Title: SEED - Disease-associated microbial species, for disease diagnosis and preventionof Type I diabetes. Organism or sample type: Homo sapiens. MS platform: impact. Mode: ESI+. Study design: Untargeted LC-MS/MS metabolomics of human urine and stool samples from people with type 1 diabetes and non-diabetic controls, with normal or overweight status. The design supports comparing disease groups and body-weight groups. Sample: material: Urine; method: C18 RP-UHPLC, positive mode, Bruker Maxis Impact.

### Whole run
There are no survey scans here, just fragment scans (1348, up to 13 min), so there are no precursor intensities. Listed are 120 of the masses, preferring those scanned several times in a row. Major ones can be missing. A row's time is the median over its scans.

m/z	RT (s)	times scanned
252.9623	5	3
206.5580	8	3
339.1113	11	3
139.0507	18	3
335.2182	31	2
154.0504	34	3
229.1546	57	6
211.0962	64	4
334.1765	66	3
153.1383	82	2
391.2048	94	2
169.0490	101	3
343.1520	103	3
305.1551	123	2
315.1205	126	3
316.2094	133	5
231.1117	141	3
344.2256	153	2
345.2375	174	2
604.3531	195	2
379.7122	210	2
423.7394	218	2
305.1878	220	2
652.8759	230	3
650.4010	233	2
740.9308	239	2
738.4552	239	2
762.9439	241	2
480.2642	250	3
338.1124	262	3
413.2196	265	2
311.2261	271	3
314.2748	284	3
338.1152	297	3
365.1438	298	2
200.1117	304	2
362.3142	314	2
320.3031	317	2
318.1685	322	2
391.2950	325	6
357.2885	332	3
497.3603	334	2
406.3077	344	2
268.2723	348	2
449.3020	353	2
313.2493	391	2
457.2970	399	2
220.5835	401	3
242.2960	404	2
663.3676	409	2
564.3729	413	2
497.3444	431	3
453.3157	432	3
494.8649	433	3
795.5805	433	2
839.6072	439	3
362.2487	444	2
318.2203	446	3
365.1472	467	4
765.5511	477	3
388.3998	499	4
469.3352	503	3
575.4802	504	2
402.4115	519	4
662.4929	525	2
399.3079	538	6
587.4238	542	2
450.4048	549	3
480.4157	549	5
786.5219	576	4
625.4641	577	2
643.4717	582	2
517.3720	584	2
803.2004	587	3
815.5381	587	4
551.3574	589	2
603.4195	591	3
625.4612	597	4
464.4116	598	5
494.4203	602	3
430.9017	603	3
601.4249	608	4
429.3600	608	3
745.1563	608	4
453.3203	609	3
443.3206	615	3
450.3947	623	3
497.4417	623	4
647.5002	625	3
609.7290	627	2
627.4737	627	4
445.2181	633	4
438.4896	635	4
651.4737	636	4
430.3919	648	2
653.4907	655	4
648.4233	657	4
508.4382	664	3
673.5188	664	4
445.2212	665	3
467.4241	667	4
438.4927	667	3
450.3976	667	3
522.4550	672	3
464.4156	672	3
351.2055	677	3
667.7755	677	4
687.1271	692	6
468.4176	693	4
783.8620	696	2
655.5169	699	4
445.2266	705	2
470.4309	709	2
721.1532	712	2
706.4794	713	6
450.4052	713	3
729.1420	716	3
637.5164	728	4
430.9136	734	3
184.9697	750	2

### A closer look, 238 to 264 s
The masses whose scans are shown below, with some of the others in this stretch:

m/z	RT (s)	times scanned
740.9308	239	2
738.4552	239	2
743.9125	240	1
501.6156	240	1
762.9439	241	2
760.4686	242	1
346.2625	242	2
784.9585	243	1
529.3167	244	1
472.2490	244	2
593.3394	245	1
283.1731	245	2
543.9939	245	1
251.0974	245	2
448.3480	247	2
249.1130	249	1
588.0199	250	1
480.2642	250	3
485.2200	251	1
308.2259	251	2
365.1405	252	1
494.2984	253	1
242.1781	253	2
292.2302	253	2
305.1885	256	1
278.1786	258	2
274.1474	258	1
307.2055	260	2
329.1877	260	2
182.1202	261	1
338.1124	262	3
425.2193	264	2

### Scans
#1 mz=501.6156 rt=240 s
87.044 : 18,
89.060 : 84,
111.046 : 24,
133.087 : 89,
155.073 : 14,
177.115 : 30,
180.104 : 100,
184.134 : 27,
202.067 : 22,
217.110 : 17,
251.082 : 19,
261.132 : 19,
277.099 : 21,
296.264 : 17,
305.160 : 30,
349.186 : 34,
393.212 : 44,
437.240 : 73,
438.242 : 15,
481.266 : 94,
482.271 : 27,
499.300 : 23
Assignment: Small ions: 89.060 C4H9O2+, 87.044 C4H7O2+. Possible markers: 89.060 (polyethylene glycol unit).

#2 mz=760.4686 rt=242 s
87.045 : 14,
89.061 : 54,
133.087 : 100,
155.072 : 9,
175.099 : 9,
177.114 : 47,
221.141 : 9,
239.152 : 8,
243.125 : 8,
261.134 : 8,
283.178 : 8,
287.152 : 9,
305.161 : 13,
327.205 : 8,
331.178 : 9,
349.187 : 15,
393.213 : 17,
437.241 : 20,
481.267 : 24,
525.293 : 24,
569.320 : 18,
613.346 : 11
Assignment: Small ions: 89.061 C4H9O2+, 87.045 C4H7O2+. Possible markers: 89.061 (polyethylene glycol unit).

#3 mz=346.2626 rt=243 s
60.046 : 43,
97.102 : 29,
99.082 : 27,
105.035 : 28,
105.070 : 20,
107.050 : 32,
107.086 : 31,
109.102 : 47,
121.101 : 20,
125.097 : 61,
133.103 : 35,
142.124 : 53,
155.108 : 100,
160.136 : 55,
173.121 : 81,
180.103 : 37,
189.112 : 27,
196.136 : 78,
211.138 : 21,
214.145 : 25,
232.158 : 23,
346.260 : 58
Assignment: C18H36NO5+; most likely C18H35NO5 as [M+H]+. No structure assigned. Confidence 0.81.
Peak formulas, by exact mass:
346.260 precursor
214.145 C11H20NO3+
189.112 C9H17O4+
180.103 C10H14NO2+
155.108 C9H15O2+
142.124 C8H16NO+
125.097 C8H13O+
121.101 C9H13+
109.102 C8H13+
107.086 C8H11+
107.050 C7H7O+
105.070 C8H9+
105.035 C7H5O+
97.102 C7H13+
60.046 C2H6NO+

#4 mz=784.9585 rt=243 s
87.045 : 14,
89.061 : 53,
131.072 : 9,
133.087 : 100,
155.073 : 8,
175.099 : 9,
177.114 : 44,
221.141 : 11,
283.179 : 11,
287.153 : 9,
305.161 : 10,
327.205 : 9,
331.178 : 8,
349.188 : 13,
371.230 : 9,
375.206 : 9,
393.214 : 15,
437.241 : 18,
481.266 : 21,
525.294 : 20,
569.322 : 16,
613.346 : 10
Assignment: Small ions: 89.061 C4H9O2+, 87.045 C4H7O2+. Possible markers: 89.061 (polyethylene glycol unit).

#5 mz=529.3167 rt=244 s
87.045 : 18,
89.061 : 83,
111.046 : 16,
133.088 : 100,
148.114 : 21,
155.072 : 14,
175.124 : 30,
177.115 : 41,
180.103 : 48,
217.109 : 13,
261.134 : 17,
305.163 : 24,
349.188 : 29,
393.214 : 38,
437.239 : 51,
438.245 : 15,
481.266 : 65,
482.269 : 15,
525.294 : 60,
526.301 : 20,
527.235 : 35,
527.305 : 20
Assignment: Small ions: 111.046 C6H7O2+, 89.061 C4H9O2+, 87.045 C4H7O2+. Possible markers: 89.061 (polyethylene glycol unit).

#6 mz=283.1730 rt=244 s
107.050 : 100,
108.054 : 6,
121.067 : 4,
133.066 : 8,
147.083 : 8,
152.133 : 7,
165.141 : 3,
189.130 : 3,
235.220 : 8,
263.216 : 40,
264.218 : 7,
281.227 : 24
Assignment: Composition C19H23O2+; not identified further. Confidence 0.97.
Candidates for C19H24O3 [M+H-H2O]+, with the chance of each:
Centrolobol, Oc1ccc(CCCCC(O)CCc2ccc(O)cc2)cc1, p=0.12
not listed, p=0.88
Peak formulas, by exact mass:
133.066 C9H9O+
107.050 C7H7O+

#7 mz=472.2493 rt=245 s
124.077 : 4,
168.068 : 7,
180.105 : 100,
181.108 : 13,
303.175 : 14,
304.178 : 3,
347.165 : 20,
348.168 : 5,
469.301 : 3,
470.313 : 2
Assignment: Tentative formulas, best first: C23H39NO7P+ 0.08.

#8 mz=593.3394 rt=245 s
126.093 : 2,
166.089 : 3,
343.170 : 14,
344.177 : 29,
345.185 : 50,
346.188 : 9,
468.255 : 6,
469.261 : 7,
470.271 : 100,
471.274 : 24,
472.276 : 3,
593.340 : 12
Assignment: C33H45N4O6+; most likely C33H44N4O6 as [M+H]+. No structure assigned. Confidence 0.99. Class: Tetrapyrroles and derivatives.
Candidates for C33H44N4O6 [M+H]+, with the chance of each:
Urobilinogen, CCC1=C(C)C(Cc2[nH]c(Cc3[nH]c(CC4NC(=O)C(C)=C4CC)c(C)c3CCC(=O)O)c(CCC(=O)O)c2C)NC1=O, p=0.49
CCC1=C(C)C(Cc2[nH]c(Cc3[nH]c(CC4NC(=O)C(CC)=C4C)c(C)c3CCC(=O)O)c(CCC(=O)O)c2C)NC1=O, p=0.03
CCC=C(C)C(Cc1[nH]c(C=C2N=C(CC3NC(=O)C(C)=C3CC)C(C)=C2CCC(=O)O)c(CCC(=O)O)c1C)NC=O, p=0.03
not listed, p=0.45
Peak formulas, by exact mass:
593.340 precursor
470.271 C31H36NO3+
469.261 C28H37O6+
468.255 C31H34NO3+
345.185 C24H25O2+
343.170 C24H23O2+

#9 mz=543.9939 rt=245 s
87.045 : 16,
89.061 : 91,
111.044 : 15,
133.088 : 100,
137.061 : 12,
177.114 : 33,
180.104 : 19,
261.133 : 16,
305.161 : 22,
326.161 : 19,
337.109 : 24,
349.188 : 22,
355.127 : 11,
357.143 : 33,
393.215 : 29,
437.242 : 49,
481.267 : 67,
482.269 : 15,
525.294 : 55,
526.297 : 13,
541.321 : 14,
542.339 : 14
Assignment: Small ions: 89.061 C4H9O2+, 87.045 C4H7O2+. Possible markers: 89.061 (polyethylene glycol unit).

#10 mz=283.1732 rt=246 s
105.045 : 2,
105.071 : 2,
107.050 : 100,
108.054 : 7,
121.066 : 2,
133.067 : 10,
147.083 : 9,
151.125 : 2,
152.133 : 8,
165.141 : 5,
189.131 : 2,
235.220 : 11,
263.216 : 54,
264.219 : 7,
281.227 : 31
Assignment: Best ion formula, uncertain: C19H23O2+. A better scan would help confirm this. Confidence 0.55.
Peak formulas, by exact mass:
107.050 C7H7O+

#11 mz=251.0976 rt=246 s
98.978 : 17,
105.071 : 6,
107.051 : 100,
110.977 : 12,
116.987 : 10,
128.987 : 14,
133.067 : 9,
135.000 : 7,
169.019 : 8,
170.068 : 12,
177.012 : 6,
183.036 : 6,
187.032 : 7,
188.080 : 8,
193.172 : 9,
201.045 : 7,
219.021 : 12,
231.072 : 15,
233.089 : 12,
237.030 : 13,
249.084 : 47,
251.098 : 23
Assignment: Mass differences fit H2O to 233.089.

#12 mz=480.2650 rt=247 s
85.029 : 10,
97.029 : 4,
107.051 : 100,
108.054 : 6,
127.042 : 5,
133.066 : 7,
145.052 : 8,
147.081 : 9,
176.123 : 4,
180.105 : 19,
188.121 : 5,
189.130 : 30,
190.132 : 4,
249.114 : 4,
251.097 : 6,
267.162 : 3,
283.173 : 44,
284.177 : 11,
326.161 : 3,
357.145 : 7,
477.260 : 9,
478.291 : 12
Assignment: [M+NH4]+ of C25H34O8; a weak lead is OCC1OC(OC(CCCCc2ccc(O)cc2)CCc2ccc(O)cc2)C(O)C(O)C1O or something close to it. Confidence 0.61. Class: Diarylheptanoids. A better scan would help confirm this.
Peak formulas, by exact mass:
283.173 C12H27O7+
189.130 C13H17O+
147.081 C10H11O+
133.066 C9H9O+
107.051 C7H7O+
85.029 C4H5O2+

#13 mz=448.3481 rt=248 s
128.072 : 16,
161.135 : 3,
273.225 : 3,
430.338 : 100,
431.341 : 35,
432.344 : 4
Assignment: Composition C27H46NO4+; not identified further. A better scan would help confirm this.

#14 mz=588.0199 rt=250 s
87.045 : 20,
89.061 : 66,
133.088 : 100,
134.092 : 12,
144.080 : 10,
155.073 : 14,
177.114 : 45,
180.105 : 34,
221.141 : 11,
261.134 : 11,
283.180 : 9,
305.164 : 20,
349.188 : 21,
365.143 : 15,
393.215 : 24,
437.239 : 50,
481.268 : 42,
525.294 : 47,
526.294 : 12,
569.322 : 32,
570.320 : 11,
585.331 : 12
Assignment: Small ions: 89.061 C4H9O2+, 87.045 C4H7O2+. Possible markers: 89.061 (polyethylene glycol unit).

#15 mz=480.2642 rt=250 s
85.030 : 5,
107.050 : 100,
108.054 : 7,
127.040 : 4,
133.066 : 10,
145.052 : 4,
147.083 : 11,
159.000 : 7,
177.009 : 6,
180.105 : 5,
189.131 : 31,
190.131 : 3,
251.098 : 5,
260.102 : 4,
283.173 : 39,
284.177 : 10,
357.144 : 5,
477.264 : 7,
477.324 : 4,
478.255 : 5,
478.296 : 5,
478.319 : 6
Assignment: [M+NH4]+ of C25H34O8; a weak lead is OCC1OC(OC(CCCCc2ccc(O)cc2)CCc2ccc(O)cc2)C(O)C(O)C1O or something close to it. Confidence 0.68. Class: Diarylheptanoids.
Peak formulas, by exact mass:
283.173 C12H27O7+
133.066 C9H9O+
127.040 C6H7O3+
107.050 C7H7O+
85.030 C4H5O2+

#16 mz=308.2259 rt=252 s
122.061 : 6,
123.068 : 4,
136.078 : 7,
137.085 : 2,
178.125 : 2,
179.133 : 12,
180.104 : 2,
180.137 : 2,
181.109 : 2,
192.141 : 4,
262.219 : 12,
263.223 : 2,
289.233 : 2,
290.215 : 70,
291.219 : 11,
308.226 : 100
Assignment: Mass differences fit H2O to 290.215, CH2O2 to 262.219.

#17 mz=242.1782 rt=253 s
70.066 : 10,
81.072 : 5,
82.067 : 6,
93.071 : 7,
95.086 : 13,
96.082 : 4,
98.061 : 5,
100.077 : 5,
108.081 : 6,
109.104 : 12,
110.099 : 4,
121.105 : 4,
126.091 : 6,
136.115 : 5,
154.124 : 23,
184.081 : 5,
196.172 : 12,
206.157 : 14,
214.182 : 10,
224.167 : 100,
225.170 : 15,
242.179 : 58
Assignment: Mass differences fit H2O to 224.167, 2 H2O to 206.157, CH2O2 to 196.172. Small ions: 154.124 C9H16NO+, 108.081 C7H10N+, 95.086 C7H11+, 93.071 C7H9+, 70.066 C4H8N+.

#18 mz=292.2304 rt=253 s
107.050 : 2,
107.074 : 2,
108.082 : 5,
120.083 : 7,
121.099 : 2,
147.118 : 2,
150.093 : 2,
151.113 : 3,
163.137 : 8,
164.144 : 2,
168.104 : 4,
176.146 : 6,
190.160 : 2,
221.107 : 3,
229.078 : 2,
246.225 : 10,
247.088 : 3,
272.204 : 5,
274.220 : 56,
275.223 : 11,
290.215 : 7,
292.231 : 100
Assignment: C18H30NO2+; most likely C18H29NO2 as [M+H]+. No structure assigned.

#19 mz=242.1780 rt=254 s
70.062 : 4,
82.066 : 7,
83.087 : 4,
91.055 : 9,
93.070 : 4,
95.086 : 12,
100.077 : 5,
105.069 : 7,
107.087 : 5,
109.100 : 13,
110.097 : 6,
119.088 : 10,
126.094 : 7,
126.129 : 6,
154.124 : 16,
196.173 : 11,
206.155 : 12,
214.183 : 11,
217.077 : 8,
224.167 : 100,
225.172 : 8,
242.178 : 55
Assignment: Tentative formulas, best first: C13H24NO3+ 0.80. Top candidate: [M+H]+ of C13H23NO3. Under C13H24NO3+: fragment formulas: 224.167 C13H22NO2+, 206.155 C13H20NO+, 154.124 C9H16NO+, 126.129 C8H16N+, 110.097 C7H12N+, 109.100 C8H13+, 107.087 C8H11+, 105.069 C8H9+, 100.077 C5H10NO+, 95.086 C7H11+, 93.070 C7H9+, 91.055 C7H7+, 82.066 C5H8N+. Mass differences fit H2O to 224.167, CO to 214.183, 2 H2O to 206.155, CH2O2 to 196.173.

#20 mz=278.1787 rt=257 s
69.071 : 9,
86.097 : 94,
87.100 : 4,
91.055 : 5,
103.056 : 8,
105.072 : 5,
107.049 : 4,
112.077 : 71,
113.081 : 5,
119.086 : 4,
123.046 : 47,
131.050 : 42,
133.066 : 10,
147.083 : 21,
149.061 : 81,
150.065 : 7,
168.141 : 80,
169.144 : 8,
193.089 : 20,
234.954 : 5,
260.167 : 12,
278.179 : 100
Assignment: Mass differences fit H2O to 260.167. Small ions: 86.097 C5H12N+, 69.071 C5H9+. Possible markers: 86.097 (leucine or isoleucine immonium).

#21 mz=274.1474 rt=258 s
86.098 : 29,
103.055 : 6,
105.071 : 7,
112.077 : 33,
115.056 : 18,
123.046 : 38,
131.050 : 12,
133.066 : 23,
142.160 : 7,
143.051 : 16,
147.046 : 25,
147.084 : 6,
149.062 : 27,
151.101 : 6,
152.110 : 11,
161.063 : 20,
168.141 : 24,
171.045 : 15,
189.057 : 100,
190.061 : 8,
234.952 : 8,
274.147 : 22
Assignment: Best ion formula, uncertain: C16H20NO3+. A better scan would help confirm this.

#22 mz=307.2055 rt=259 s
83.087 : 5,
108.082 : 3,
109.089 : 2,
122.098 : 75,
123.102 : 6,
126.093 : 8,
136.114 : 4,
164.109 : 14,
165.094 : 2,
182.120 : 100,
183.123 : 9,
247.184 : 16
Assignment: Mass differences fit C2H4O2 to 247.184. Small ions: 122.098 C8H12N+, 83.087 C6H11+.

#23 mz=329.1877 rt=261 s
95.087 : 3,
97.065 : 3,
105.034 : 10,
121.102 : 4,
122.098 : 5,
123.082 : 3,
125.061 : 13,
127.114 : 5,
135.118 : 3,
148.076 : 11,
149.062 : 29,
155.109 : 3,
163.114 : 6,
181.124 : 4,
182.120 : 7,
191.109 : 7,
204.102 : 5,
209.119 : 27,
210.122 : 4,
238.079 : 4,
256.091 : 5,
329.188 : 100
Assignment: Small ions: 135.118 C10H15+, 123.082 C8H11O+, 121.102 C9H13+, 95.087 C7H11+.

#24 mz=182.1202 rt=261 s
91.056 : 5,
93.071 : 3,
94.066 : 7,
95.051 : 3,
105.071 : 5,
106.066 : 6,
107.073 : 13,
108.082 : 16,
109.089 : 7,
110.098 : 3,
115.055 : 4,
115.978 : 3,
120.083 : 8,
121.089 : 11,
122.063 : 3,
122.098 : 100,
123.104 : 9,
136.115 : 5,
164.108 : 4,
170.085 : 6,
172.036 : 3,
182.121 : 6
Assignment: Mass differences fit C2H4O2 to 122.098. Small ions: 122.098 C8H12N+, 108.082 C7H10N+, 94.066 C6H8N+.

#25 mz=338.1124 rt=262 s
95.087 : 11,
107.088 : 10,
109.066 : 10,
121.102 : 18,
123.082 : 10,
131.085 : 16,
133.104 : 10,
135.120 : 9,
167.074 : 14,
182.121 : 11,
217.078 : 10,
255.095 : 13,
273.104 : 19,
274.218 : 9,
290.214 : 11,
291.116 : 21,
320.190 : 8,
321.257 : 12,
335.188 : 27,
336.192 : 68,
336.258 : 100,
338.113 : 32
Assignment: Small ions: 121.102 C9H13+, 95.087 C7H11+.

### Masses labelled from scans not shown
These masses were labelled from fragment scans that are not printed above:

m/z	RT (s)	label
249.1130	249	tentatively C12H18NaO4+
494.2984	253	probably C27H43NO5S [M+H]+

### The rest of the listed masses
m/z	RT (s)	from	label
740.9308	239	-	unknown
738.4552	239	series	probably a PEG-type polymer or detergent, in a series 44.026 Da apart in neutral mass
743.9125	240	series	probably a PEG-type polymer or detergent, in a series 44.026 Da apart in neutral mass
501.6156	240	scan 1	unknown
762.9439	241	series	probably a PEG-type polymer or detergent, in a series 44.026 Da apart in neutral mass
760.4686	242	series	probably a PEG-type polymer or detergent, in a series 44.026 Da apart in neutral mass
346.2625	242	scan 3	probably C18H35NO5 [M+H]+
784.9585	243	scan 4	unknown
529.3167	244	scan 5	unknown
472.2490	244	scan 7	unknown
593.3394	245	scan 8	probably C33H44N4O6 [M+H]+
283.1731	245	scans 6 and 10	C19H23O2+
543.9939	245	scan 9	unknown
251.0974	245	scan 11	unknown
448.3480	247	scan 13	probably C27H46NO4+
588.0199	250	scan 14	unknown
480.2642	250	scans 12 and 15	tentatively OCC1OC(OC(CCCCc2ccc(O)cc2)CCc2ccc(O)cc2)C(O)C(O)C1O or an isomer, C25H34O8 [M+NH4]+
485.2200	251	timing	probably [M+Na]+ of the molecule that gives 480.2642 (C25H34O8)
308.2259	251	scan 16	unknown
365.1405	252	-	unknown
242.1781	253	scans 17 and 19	unknown
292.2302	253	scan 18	probably C18H29NO2 [M+H]+
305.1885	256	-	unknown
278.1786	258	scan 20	unknown
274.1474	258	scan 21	tentatively C16H20NO3+
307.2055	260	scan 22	unknown
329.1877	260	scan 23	unknown
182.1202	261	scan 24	unknown
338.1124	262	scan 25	unknown
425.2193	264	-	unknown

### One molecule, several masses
- At 250 s, 2 masses probably come from one molecule, tentatively OCC1OC(OC(CCCCc2ccc(O)cc2)CCc2ccc(O)cc2)C(O)C(O)C1O or an isomer (C25H34O8): 480.2642 [M+NH4]+ and 485.2200 [M+Na]+.